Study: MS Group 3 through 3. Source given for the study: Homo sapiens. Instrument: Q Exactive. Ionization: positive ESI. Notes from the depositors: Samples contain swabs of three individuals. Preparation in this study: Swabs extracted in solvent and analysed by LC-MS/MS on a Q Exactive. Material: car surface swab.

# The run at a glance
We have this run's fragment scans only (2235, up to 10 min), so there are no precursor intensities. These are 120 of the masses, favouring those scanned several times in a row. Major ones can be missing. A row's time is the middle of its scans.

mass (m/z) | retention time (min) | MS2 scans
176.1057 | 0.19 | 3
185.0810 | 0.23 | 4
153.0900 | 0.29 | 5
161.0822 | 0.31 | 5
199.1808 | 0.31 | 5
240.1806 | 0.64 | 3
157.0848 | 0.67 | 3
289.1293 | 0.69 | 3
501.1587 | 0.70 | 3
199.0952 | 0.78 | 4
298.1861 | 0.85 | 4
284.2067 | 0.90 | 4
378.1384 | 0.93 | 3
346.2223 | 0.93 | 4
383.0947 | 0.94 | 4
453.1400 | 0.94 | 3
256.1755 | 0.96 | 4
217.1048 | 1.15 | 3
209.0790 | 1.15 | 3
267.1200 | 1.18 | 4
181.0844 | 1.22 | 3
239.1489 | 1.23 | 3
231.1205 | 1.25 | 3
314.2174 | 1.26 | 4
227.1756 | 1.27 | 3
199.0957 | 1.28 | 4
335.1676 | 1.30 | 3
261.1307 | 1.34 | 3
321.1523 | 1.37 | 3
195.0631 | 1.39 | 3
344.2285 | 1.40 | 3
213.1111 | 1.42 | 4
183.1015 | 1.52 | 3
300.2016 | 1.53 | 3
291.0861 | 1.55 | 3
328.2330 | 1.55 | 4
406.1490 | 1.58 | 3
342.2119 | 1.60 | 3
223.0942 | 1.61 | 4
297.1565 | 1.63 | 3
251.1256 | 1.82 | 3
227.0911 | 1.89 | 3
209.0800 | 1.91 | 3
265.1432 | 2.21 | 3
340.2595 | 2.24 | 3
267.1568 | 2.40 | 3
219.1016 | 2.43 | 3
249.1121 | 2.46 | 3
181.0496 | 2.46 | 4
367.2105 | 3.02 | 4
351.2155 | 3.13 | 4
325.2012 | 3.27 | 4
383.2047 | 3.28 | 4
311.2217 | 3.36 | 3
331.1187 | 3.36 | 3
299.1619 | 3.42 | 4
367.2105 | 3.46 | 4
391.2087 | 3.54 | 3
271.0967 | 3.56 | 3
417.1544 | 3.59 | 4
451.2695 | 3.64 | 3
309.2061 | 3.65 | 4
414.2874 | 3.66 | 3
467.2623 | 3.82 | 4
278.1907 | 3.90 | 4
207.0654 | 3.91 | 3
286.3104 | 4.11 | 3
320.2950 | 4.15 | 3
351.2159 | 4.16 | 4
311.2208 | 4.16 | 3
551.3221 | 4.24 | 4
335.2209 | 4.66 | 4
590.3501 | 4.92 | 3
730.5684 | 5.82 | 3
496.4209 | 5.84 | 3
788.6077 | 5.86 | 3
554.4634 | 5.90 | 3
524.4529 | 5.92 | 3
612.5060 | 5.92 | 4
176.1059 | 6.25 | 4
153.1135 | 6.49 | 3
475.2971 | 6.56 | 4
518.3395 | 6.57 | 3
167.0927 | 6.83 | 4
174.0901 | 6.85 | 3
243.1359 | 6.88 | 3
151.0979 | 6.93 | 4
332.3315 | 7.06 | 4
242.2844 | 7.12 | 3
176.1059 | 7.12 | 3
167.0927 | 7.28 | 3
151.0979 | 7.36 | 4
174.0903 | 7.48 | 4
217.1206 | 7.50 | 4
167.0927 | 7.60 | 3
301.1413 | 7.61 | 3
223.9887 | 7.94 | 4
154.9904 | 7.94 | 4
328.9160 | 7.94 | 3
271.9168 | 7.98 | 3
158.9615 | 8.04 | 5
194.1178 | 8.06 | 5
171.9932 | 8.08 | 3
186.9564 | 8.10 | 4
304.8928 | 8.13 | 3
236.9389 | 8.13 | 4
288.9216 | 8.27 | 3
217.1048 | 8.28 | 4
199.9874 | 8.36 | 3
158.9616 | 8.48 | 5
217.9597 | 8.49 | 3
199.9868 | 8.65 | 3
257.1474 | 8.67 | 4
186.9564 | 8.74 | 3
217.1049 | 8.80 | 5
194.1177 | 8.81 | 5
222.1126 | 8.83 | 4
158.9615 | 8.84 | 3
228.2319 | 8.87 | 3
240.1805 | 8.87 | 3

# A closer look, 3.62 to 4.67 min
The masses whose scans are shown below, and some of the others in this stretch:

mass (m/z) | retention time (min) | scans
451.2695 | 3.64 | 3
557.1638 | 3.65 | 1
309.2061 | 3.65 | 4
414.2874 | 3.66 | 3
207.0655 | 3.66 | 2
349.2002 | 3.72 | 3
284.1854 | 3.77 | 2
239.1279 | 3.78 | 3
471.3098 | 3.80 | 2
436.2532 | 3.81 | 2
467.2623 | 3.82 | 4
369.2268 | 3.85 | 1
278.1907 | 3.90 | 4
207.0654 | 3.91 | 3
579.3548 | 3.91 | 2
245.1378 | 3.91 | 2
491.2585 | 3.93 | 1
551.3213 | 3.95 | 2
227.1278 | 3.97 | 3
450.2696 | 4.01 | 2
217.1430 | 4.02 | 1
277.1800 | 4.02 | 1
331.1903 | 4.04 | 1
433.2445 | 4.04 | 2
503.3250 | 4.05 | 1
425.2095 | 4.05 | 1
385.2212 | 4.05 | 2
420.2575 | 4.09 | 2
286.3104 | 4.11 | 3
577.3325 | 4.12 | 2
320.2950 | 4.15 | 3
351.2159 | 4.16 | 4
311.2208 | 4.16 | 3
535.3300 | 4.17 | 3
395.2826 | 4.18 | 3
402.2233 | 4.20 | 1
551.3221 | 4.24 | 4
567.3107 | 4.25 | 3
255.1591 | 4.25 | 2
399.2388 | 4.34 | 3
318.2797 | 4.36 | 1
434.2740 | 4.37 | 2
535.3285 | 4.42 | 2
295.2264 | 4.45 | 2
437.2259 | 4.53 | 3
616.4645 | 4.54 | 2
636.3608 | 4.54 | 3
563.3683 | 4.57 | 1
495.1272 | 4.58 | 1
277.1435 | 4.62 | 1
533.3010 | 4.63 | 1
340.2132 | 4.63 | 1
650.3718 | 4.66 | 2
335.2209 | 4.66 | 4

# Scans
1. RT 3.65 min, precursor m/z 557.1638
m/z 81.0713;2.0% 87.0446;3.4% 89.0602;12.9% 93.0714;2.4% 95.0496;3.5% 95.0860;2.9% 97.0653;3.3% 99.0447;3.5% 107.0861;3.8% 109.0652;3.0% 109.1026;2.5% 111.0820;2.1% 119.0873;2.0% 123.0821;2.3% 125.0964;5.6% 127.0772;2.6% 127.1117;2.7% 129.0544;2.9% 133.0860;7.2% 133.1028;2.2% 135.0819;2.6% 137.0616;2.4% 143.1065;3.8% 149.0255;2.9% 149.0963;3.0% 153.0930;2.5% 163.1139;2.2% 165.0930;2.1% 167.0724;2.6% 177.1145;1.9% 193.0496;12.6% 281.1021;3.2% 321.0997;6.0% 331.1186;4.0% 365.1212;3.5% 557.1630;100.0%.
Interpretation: Best ion formula, uncertain: C26H30NaO12+.
Annotated peaks:
m/z 87.0446 C4H7O2+
m/z 89.0602 C4H9O2+
m/z 95.0496 C6H7O+
m/z 95.0860 C7H11+
m/z 97.0653 C6H9O+
m/z 99.0447 C5H7O2+
m/z 107.0861 C8H11+
m/z 109.0652 C7H9O+
m/z 125.0964 C8H13O+
m/z 127.1117 C8H15O+
m/z 129.0544 C6H9O3+
m/z 143.1065 C8H15O2+
m/z 149.0963 C10H13O+
m/z 193.0496 C10H9O4+
m/z 281.1021 C14H17O6+
m/z 331.1186 C18H19O6+
m/z 365.1212 C16H22NaO8+
m/z 557.1630 C26H30NaO12+ precursor

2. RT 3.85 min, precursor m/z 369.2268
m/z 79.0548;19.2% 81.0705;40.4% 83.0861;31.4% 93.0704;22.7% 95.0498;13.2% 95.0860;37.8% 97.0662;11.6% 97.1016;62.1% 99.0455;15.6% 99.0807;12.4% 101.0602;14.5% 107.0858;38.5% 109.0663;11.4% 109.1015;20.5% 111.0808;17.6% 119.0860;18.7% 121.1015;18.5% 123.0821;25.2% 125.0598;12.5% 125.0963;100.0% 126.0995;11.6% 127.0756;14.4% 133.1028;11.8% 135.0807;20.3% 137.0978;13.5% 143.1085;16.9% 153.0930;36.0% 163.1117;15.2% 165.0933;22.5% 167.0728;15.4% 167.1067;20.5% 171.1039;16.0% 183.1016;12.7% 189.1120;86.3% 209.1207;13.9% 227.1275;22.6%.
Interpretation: Tentative formulas, best first: C20H33O6+ 0.71. Assuming C20H33O6+: assigned ions: 227.1275 C12H19O4+, 189.1120 C9H17O4+, 183.1016 C10H15O3+, 167.1067 C10H15O2+, 163.1117 C11H15O+, 135.0807 C9H11O+, 127.0756 C7H11O2+, 125.0963 C8H13O+, 125.0598 C7H9O2+, 121.1015 C9H13+, 119.0860 C9H11+, 111.0808 C7H11O+, 109.1015 C8H13+, 107.0858 C8H11+, 101.0602 C5H9O2+, 99.0807 C6H11O+, 97.1016 C7H13+, 95.0860 C7H11+, 95.0498 C6H7O+, 93.0704 C7H9+, 83.0861 C6H11+, 81.0705 C6H9+, 79.0548 C6H7+. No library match. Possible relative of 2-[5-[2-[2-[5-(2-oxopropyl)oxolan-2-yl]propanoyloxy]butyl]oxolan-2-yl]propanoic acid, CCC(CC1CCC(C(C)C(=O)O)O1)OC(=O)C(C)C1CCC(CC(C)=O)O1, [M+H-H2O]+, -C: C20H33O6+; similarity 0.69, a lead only.

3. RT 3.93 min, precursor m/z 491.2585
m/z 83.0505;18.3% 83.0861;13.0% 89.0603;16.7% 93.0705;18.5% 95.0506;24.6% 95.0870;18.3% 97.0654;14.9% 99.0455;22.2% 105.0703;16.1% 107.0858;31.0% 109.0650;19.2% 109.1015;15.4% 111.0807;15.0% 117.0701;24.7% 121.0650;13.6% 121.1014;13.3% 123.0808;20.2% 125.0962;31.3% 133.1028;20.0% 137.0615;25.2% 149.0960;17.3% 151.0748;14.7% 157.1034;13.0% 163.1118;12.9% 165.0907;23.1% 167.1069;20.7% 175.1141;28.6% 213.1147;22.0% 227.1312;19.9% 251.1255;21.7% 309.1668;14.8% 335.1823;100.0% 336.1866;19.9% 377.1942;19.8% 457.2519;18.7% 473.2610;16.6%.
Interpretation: Small ions: 163.1118 C11H15O+, 125.0962 C8H13O+, 123.0808 C8H11O+, 121.1014 C9H13+, 121.0650 C8H9O+, 117.0701 C9H9+, 111.0807 C7H11O+, 109.1015 C8H13+, 109.0650 C7H9O+, 107.0858 C8H11+, 105.0703 C8H9+, 97.0654 C6H9O+, 93.0705 C7H9+, 89.0603 C4H9O2+, 83.0861 C6H11+. Possible markers: 89.0603 (polyethylene glycol unit). Formula: undetermined. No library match.

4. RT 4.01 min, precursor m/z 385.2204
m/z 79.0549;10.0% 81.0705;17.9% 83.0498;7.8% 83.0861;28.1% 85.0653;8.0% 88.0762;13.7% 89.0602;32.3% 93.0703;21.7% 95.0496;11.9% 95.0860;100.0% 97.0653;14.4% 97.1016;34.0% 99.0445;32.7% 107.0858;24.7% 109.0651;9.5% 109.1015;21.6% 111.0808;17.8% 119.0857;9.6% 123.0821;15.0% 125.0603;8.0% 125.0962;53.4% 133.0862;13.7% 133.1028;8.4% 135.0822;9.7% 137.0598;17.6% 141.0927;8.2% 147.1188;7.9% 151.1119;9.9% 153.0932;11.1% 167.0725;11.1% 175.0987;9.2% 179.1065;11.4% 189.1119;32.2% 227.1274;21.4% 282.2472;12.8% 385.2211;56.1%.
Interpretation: Best ion formula, uncertain: C20H33O7+. Another ion of the same compound would help confirm this.
Annotated peaks:
m/z 79.0549 C6H7+
m/z 81.0705 C6H9+
m/z 83.0498 C5H7O+
m/z 83.0861 C6H11+
m/z 85.0653 C5H9O+
m/z 89.0602 C4H9O2+
m/z 93.0703 C7H9+
m/z 95.0496 C6H7O+
m/z 95.0860 C7H11+
m/z 97.0653 C6H9O+
m/z 97.1016 C7H13+
m/z 99.0445 C5H7O2+
m/z 107.0858 C8H11+
m/z 109.0651 C7H9O+
m/z 109.1015 C8H13+
m/z 111.0808 C7H11O+
m/z 119.0857 C9H11+
m/z 125.0603 C7H9O2+
m/z 125.0962 C8H13O+
m/z 137.0598 C8H9O2+
m/z 151.1119 C10H15O+
m/z 179.1065 C11H15O2+
m/z 189.1119 C9H17O4+
m/z 227.1274 C12H19O4+
m/z 385.2211 C20H33O7+ precursor

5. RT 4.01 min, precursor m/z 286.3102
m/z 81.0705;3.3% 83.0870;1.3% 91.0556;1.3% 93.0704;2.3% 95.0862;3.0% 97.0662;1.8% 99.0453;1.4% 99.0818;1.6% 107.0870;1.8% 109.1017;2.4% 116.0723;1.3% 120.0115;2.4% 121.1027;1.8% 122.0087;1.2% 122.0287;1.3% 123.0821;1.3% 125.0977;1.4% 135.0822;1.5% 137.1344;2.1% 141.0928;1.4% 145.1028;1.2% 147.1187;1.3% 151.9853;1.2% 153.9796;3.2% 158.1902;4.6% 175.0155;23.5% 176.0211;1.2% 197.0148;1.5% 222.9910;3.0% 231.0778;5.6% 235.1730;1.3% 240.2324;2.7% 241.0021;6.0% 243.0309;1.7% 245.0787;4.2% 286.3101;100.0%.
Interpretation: Best ion formula, uncertain: C18H40NO+.

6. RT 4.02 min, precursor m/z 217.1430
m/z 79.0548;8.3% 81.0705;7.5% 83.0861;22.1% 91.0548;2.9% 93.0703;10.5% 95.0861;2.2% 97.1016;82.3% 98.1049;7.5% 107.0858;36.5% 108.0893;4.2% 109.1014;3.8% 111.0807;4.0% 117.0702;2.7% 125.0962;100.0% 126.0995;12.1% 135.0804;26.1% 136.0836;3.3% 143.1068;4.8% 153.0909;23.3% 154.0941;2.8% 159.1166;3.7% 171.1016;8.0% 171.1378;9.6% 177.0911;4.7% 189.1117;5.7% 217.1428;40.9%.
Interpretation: Tentatively azelaic acid monoethyl ester, CCOC(=O)CCCCCCCC(=O)O (C11H20O4, [M+H]+).
Annotated peaks:
m/z 79.0548 C6H7+
m/z 81.0705 C6H9+
m/z 83.0861 C6H11+
m/z 93.0703 C7H9+
m/z 97.1016 C7H13+
m/z 107.0858 C8H11+
m/z 125.0962 C8H13O+ (C3H8O3 lost)
m/z 135.0804 C9H11O+
m/z 143.1068 C8H15O2+ (C3H6O2 lost)
m/z 153.0909 C9H13O2+
m/z 171.1016 C9H15O3+ (C2H6O lost)
m/z 171.1378 C10H19O2+ (CH2O2 lost)
m/z 189.1117 C9H17O4+ (C2H4 lost)
m/z 217.1428 C11H21O4+ precursor
Structure candidates for C11H20O4 [M+H]+, most likely first:
azelaic acid monoethyl ester, CCOC(=O)CCCCCCCC(=O)O: 0.55
Undecanedioic acid, O=C(O)CCCCCCCCCC(=O)O: 0.03
other: 0.42

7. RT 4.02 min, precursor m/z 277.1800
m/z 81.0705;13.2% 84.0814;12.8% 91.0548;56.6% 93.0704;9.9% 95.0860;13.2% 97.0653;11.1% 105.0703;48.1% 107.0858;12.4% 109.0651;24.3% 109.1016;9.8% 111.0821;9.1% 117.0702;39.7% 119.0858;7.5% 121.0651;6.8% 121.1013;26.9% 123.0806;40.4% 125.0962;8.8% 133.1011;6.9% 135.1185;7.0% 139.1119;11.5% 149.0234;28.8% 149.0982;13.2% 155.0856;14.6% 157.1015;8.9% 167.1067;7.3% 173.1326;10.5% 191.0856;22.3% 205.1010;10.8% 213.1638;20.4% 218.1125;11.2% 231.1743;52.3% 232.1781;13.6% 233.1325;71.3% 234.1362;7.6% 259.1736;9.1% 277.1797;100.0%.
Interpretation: Precursor loses CH2O2 to 231.1743, CH2O2 + H2O to 213.1638. Small ions: 173.1326 C13H17+, 157.1015 C12H13+, 139.1119 C9H15O+, 125.0962 C8H13O+, 123.0806 C8H11O+, 121.1013 C9H13+, 121.0651 C8H9O+, 119.0858 C9H11+, 117.0702 C9H9+, 109.1016 C8H13+, 109.0651 C7H9O+, 107.0858 C8H11+, 105.0703 C8H9+, 97.0653 C6H9O+, 95.0860 C7H11+, 93.0704 C7H9+, 91.0548 C7H7+, 84.0814 C5H10N+, 81.0705 C6H9+. Possible markers: 91.0548 (benzyl or tropylium), 84.0814 (lysine or pipecolate immonium). Formula: undetermined. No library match.

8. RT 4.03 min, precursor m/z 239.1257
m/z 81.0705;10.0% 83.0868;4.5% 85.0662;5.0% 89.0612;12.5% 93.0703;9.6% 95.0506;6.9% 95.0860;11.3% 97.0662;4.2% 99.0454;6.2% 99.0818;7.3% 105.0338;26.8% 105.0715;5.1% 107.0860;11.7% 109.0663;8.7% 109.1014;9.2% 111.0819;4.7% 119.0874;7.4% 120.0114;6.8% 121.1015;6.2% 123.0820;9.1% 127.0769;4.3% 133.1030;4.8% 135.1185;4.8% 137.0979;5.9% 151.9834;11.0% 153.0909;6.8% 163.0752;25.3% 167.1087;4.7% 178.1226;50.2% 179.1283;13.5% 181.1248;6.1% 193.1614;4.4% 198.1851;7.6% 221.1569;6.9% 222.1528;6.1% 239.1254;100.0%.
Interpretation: Composition C11H20NaO4+; not identified further. Another ion of the same compound would help confirm this.

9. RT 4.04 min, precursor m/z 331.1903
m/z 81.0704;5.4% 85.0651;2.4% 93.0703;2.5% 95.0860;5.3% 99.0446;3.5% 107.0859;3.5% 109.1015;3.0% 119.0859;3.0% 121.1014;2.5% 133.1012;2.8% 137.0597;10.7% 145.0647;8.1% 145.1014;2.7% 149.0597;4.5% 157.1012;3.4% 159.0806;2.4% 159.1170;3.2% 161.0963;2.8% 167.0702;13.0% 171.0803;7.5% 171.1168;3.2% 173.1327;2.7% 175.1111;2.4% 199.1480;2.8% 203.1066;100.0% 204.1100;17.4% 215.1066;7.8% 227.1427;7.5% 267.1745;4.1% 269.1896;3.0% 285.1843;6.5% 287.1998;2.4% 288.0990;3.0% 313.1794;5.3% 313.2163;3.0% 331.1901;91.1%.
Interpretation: Tentatively 15-Hydroxy-7-oxodehydroabietic acid, CC(C)(O)c1ccc2c(c1)C(=O)CC1C(C)(C(=O)O)CCCC21C or a related isomer (C20H26O4, [M+H]+).
Annotated peaks:
m/z 81.0704 C6H9+
m/z 95.0860 C7H11+
m/z 137.0597 C8H9O2+
m/z 145.0647 C10H9O+
m/z 149.0597 C9H9O2+
m/z 167.0702 C9H11O3+
m/z 171.0803 C12H11O+
m/z 203.1066 C13H15O2+
m/z 215.1066 C14H15O2+
m/z 227.1427 C16H19O+
m/z 267.1745 C19H23O+ (CH2O2 + H2O lost)
m/z 285.1843 C19H25O2+ (CH2O2 lost)
m/z 313.1794 C20H25O3+ (H2O lost)
m/z 331.1901 C20H27O4+ precursor
Structure candidates for C20H26O4 [M+H]+, most likely first:
15-Hydroxy-7-oxodehydroabietic acid, CC(C)(O)c1ccc2c(c1)C(=O)CC1C(C)(C(=O)O)CCCC21C: 0.20
other: 0.80

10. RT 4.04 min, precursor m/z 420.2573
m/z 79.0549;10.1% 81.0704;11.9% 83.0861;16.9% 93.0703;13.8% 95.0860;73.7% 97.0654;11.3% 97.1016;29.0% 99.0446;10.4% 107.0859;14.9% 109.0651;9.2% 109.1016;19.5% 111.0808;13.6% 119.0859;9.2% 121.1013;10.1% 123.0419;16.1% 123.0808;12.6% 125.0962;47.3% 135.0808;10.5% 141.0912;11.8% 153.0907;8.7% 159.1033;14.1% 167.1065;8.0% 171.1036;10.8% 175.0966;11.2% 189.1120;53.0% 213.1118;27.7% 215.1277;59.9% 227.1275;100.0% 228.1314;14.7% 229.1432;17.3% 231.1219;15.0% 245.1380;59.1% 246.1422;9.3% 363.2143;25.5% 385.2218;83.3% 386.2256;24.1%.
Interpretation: Best ion formula, uncertain: C20H38NO8+.
Annotated peaks:
m/z 79.0549 C6H7+
m/z 81.0704 C6H9+
m/z 83.0861 C6H11+
m/z 93.0703 C7H9+
m/z 95.0860 C7H11+
m/z 97.0654 C6H9O+
m/z 97.1016 C7H13+
m/z 99.0446 C5H7O2+
m/z 107.0859 C8H11+
m/z 109.0651 C7H9O+
m/z 109.1016 C8H13+
m/z 111.0808 C7H11O+
m/z 119.0859 C9H11+
m/z 121.1013 C9H13+
m/z 123.0808 C8H11O+
m/z 125.0962 C8H13O+
m/z 135.0808 C9H11O+
m/z 141.0912 C8H13O2+
m/z 153.0907 C9H13O2+
m/z 167.1065 C10H15O2+
m/z 171.1036 C12H13N+•
m/z 175.0966 C8H15O4+
m/z 189.1120 C9H17O4+
m/z 213.1118 C11H17O4+
m/z 215.1277 C11H19O4+
m/z 227.1275 C12H19O4+
m/z 229.1432 C12H21O4+
m/z 231.1219 C11H19O5+
m/z 245.1380 C12H21O5+
m/z 385.2218 C20H33O7+ (H2O + NH3 lost)

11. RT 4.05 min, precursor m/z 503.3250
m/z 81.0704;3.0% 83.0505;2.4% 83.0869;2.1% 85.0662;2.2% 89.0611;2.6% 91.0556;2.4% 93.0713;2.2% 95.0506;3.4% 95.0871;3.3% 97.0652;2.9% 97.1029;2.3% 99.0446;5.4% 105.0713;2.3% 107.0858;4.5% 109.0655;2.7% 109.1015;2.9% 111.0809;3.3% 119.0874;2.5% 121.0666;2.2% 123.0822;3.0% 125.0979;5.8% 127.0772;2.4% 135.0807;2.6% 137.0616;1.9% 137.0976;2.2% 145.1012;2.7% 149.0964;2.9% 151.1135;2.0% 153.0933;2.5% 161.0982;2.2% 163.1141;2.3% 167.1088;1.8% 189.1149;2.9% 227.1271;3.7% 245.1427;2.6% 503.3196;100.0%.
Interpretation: Small ions: 149.0964 C10H13O+, 145.1012 C11H13+, 135.0807 C9H11O+, 111.0809 C7H11O+, 109.1015 C8H13+, 109.0655 C7H9O+, 107.0858 C8H11+, 99.0446 C5H7O2+, 97.0652 C6H9O+, 81.0704 C6H9+. Formula: undetermined. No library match.

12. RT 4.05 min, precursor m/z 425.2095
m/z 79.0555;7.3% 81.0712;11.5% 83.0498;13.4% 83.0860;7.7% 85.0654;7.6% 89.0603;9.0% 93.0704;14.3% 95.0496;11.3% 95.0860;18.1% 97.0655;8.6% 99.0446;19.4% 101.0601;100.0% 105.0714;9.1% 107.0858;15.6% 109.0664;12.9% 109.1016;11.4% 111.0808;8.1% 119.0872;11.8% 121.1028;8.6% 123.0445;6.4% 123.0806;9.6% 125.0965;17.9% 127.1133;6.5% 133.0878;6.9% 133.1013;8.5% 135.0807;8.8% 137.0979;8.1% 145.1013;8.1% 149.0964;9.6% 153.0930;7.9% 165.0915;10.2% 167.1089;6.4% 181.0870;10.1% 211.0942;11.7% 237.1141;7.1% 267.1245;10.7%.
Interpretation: Small ions: 149.0964 C10H13O+, 145.1013 C11H13+, 135.0807 C9H11O+, 125.0965 C8H13O+, 123.0806 C8H11O+, 123.0445 C7H7O2+, 111.0808 C7H11O+, 109.1016 C8H13+, 107.0858 C8H11+, 101.0601 C5H9O2+, 99.0446 C5H7O2+, 97.0655 C6H9O+, 95.0860 C7H11+, 95.0496 C6H7O+, 93.0704 C7H9+, 89.0603 C4H9O2+, 85.0654 C5H9O+, 83.0860 C6H11+, 83.0498 C5H7O+. Formula: undetermined. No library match.

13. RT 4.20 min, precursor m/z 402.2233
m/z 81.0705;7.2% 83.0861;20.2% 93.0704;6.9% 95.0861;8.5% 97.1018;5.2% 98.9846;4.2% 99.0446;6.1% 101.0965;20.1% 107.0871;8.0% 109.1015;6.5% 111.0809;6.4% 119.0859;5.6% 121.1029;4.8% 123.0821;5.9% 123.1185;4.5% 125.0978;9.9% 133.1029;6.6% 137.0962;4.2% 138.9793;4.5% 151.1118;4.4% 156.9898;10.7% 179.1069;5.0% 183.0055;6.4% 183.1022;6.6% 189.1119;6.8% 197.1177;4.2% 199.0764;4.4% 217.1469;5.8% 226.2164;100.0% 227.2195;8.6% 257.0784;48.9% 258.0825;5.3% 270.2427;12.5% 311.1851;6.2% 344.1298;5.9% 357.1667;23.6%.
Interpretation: Precursor loses C2H7N to 357.1667. Small ions: 119.0859 C9H11+, 111.0809 C7H11O+, 109.1015 C8H13+, 101.0965 C6H13O+, 99.0446 C5H7O2+, 97.1018 C7H13+, 95.0861 C7H11+, 93.0704 C7H9+, 83.0861 C6H11+, 81.0705 C6H9+. Formula: undetermined. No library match.

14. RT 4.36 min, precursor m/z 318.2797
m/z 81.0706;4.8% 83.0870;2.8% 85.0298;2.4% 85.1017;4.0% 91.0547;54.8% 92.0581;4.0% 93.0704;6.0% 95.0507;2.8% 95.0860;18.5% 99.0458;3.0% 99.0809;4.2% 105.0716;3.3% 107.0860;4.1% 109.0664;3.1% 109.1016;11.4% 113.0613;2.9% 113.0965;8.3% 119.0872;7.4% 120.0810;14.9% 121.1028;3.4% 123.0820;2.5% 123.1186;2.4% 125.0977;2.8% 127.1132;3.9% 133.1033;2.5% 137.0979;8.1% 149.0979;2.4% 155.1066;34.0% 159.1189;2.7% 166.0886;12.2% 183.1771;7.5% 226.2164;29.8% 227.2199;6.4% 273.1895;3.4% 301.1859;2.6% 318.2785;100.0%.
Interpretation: Ion C21H36NO+, likely [M]+ of C21H36NO; structure open.
Annotated peaks:
m/z 81.0706 C6H9+
m/z 85.1017 C6H13+
m/z 91.0547 C7H7+
m/z 93.0704 C7H9+
m/z 95.0860 C7H11+
m/z 99.0809 C6H11O+
m/z 107.0860 C8H11+
m/z 109.1016 C8H13+
m/z 113.0965 C7H13O+
m/z 120.0810 C8H10N+
m/z 226.2164 C14H28NO+ (C7H8 lost)
m/z 318.2785 C21H36NO+ precursor
Structure candidates for C21H36NO [M]+, most likely first:
CC(=O)CCCCCCCCCC[N+](C)(C)Cc1ccccc1 (in silico): 0.10
other: 0.90

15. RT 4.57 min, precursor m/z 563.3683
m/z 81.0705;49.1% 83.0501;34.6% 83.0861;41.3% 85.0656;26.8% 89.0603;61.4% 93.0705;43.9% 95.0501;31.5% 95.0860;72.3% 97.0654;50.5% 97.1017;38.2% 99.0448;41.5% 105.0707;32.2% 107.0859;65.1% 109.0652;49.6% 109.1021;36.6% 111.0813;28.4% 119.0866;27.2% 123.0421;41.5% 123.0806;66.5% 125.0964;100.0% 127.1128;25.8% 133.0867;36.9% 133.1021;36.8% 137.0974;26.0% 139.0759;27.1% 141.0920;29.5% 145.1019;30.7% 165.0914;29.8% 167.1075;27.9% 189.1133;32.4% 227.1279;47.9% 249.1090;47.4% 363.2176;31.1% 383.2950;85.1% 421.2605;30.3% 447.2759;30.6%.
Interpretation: Small ions: 167.1075 C10H15O2+, 145.1019 C11H13+, 139.0759 C8H11O2+, 125.0964 C8H13O+, 123.0806 C8H11O+, 111.0813 C7H11O+, 109.1021 C8H13+, 109.0652 C7H9O+, 107.0859 C8H11+, 105.0707 C8H9+, 99.0448 C5H7O2+, 97.1017 C7H13+, 97.0654 C6H9O+, 95.0860 C7H11+, 93.0705 C7H9+, 89.0603 C4H9O2+, 85.0656 C5H9O+, 83.0861 C6H11+, 81.0705 C6H9+. Possible markers: 89.0603 (polyethylene glycol unit). Tentative formulas, best first: C31H51N2O7+ 0.38. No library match.

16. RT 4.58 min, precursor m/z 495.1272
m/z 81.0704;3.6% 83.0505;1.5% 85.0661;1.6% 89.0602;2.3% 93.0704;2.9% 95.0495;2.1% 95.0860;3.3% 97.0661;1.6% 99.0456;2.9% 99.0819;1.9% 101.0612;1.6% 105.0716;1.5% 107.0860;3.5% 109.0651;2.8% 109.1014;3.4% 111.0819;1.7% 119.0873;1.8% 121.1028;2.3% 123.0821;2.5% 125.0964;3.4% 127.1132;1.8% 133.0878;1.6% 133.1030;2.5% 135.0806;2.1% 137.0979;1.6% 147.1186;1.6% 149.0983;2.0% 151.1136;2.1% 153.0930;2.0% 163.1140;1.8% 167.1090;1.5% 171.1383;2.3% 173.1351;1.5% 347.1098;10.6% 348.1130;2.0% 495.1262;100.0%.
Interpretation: Small ions: 171.1383 C10H19O2+, 135.0806 C9H11O+, 125.0964 C8H13O+, 109.1014 C8H13+, 109.0651 C7H9O+, 107.0860 C8H11+, 95.0860 C7H11+, 95.0495 C6H7O+, 93.0704 C7H9+, 89.0602 C4H9O2+, 81.0704 C6H9+. Possible markers: 89.0602 (polyethylene glycol unit). Formula: undetermined. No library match.

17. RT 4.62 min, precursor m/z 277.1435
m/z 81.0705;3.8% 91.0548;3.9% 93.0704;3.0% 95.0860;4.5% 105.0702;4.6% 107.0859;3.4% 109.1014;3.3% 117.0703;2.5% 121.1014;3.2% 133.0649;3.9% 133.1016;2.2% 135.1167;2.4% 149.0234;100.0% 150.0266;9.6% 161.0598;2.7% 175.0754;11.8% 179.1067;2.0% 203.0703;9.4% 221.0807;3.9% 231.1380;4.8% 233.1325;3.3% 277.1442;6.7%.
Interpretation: Best ion formula, uncertain: C16H21O4+. A better scan would help confirm this.
Annotated peaks:
m/z 95.0860 C7H11+
m/z 105.0702 C8H9+
m/z 149.0234 C8H5O3+
m/z 175.0754 C11H11O2+
m/z 203.0703 C12H11O3+ (C4H10O lost)
m/z 231.1380 C15H19O2+ (CH2O2 lost)
m/z 277.1442 C16H21O4+ precursor

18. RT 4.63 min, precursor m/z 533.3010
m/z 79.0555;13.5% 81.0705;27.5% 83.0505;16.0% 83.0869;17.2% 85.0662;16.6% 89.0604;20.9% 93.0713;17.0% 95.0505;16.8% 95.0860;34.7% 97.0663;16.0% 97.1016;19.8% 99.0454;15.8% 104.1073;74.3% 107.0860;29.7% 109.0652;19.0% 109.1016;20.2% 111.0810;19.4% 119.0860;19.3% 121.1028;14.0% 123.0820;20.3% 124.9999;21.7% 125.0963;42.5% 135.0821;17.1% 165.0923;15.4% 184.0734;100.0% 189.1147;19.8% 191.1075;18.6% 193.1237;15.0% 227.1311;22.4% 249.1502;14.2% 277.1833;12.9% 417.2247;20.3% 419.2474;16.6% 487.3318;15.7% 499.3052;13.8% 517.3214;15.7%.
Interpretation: Small ions: 125.0963 C8H13O+, 119.0860 C9H11+, 111.0810 C7H11O+, 109.1016 C8H13+, 109.0652 C7H9O+, 107.0860 C8H11+, 104.1073 C5H14NO+, 97.1016 C7H13+, 95.0860 C7H11+, 89.0604 C4H9O2+, 81.0705 C6H9+. Possible markers: 104.1073 (choline), 89.0604 (polyethylene glycol unit). Formula: undetermined. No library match.

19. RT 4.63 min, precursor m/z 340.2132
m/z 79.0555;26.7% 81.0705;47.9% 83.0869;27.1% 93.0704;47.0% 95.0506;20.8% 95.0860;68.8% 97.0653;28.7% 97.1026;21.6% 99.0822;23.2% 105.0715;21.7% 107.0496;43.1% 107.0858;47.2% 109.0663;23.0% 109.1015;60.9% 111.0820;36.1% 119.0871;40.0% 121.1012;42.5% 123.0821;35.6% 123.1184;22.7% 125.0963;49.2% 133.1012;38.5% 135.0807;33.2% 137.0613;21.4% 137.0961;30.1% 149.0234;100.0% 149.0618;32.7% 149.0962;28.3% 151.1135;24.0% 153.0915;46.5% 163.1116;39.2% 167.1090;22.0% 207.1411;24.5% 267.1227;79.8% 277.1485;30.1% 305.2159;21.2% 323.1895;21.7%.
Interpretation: Best ion formula, uncertain: C18H30NO5+.
Annotated peaks:
m/z 81.0705 C6H9+
m/z 93.0704 C7H9+
m/z 95.0860 C7H11+
m/z 97.0653 C6H9O+
m/z 107.0496 C7H7O+
m/z 107.0858 C8H11+
m/z 109.1015 C8H13+
m/z 121.1012 C9H13+
m/z 125.0963 C8H13O+
m/z 135.0807 C9H11O+
m/z 137.0961 C9H13O+
m/z 149.0234 C8H5O3+
m/z 149.0962 C10H13O+
m/z 153.0915 C9H13O2+
m/z 163.1116 C11H15O+
m/z 267.1227 C14H19O5+ (C4H11N lost)

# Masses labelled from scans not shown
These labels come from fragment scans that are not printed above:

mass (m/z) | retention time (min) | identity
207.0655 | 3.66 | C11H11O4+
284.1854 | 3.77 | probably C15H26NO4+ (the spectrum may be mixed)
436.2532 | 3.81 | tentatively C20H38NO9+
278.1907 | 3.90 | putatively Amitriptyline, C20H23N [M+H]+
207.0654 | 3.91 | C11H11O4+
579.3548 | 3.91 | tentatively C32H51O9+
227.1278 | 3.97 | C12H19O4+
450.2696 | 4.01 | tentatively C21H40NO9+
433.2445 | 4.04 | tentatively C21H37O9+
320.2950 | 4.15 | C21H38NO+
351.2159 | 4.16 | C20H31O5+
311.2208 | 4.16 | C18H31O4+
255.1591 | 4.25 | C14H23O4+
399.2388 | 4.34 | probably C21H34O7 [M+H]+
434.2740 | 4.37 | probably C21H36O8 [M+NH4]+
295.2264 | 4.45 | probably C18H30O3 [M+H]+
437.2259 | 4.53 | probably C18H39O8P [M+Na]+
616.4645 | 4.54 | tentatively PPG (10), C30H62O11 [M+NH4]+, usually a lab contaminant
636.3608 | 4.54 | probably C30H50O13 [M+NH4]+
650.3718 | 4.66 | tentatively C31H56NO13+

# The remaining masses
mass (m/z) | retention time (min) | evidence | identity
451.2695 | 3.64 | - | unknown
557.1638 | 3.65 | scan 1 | tentatively C26H30NaO12+
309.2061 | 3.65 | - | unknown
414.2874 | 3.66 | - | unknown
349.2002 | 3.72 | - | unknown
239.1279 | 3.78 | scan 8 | probably C11H20NaO4+
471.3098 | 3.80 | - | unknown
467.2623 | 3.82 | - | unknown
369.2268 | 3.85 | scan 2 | unknown
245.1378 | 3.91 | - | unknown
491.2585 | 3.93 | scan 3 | unknown
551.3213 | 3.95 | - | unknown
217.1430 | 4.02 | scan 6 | tentatively azelaic acid monoethyl ester, C11H20O4 [M+H]+
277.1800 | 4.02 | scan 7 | unknown
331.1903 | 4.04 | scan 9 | tentatively 15-Hydroxy-7-oxodehydroabietic acid or an isomer, C20H26O4 [M+H]+
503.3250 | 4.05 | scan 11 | unknown
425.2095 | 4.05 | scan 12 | unknown
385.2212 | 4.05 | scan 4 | tentatively C20H33O7+
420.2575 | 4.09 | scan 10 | tentatively C20H38NO8+
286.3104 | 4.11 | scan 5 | tentatively C18H40NO+
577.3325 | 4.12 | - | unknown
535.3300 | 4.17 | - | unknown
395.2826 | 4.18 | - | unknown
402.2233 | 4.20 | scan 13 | unknown
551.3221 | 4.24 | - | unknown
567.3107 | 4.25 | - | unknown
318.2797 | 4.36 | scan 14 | probably C21H36NO [M]+
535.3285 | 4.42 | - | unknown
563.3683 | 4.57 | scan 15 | unknown
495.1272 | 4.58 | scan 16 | unknown
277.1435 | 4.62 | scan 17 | tentatively C16H21O4+
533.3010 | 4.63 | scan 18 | unknown
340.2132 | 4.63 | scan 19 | tentatively C18H30NO5+
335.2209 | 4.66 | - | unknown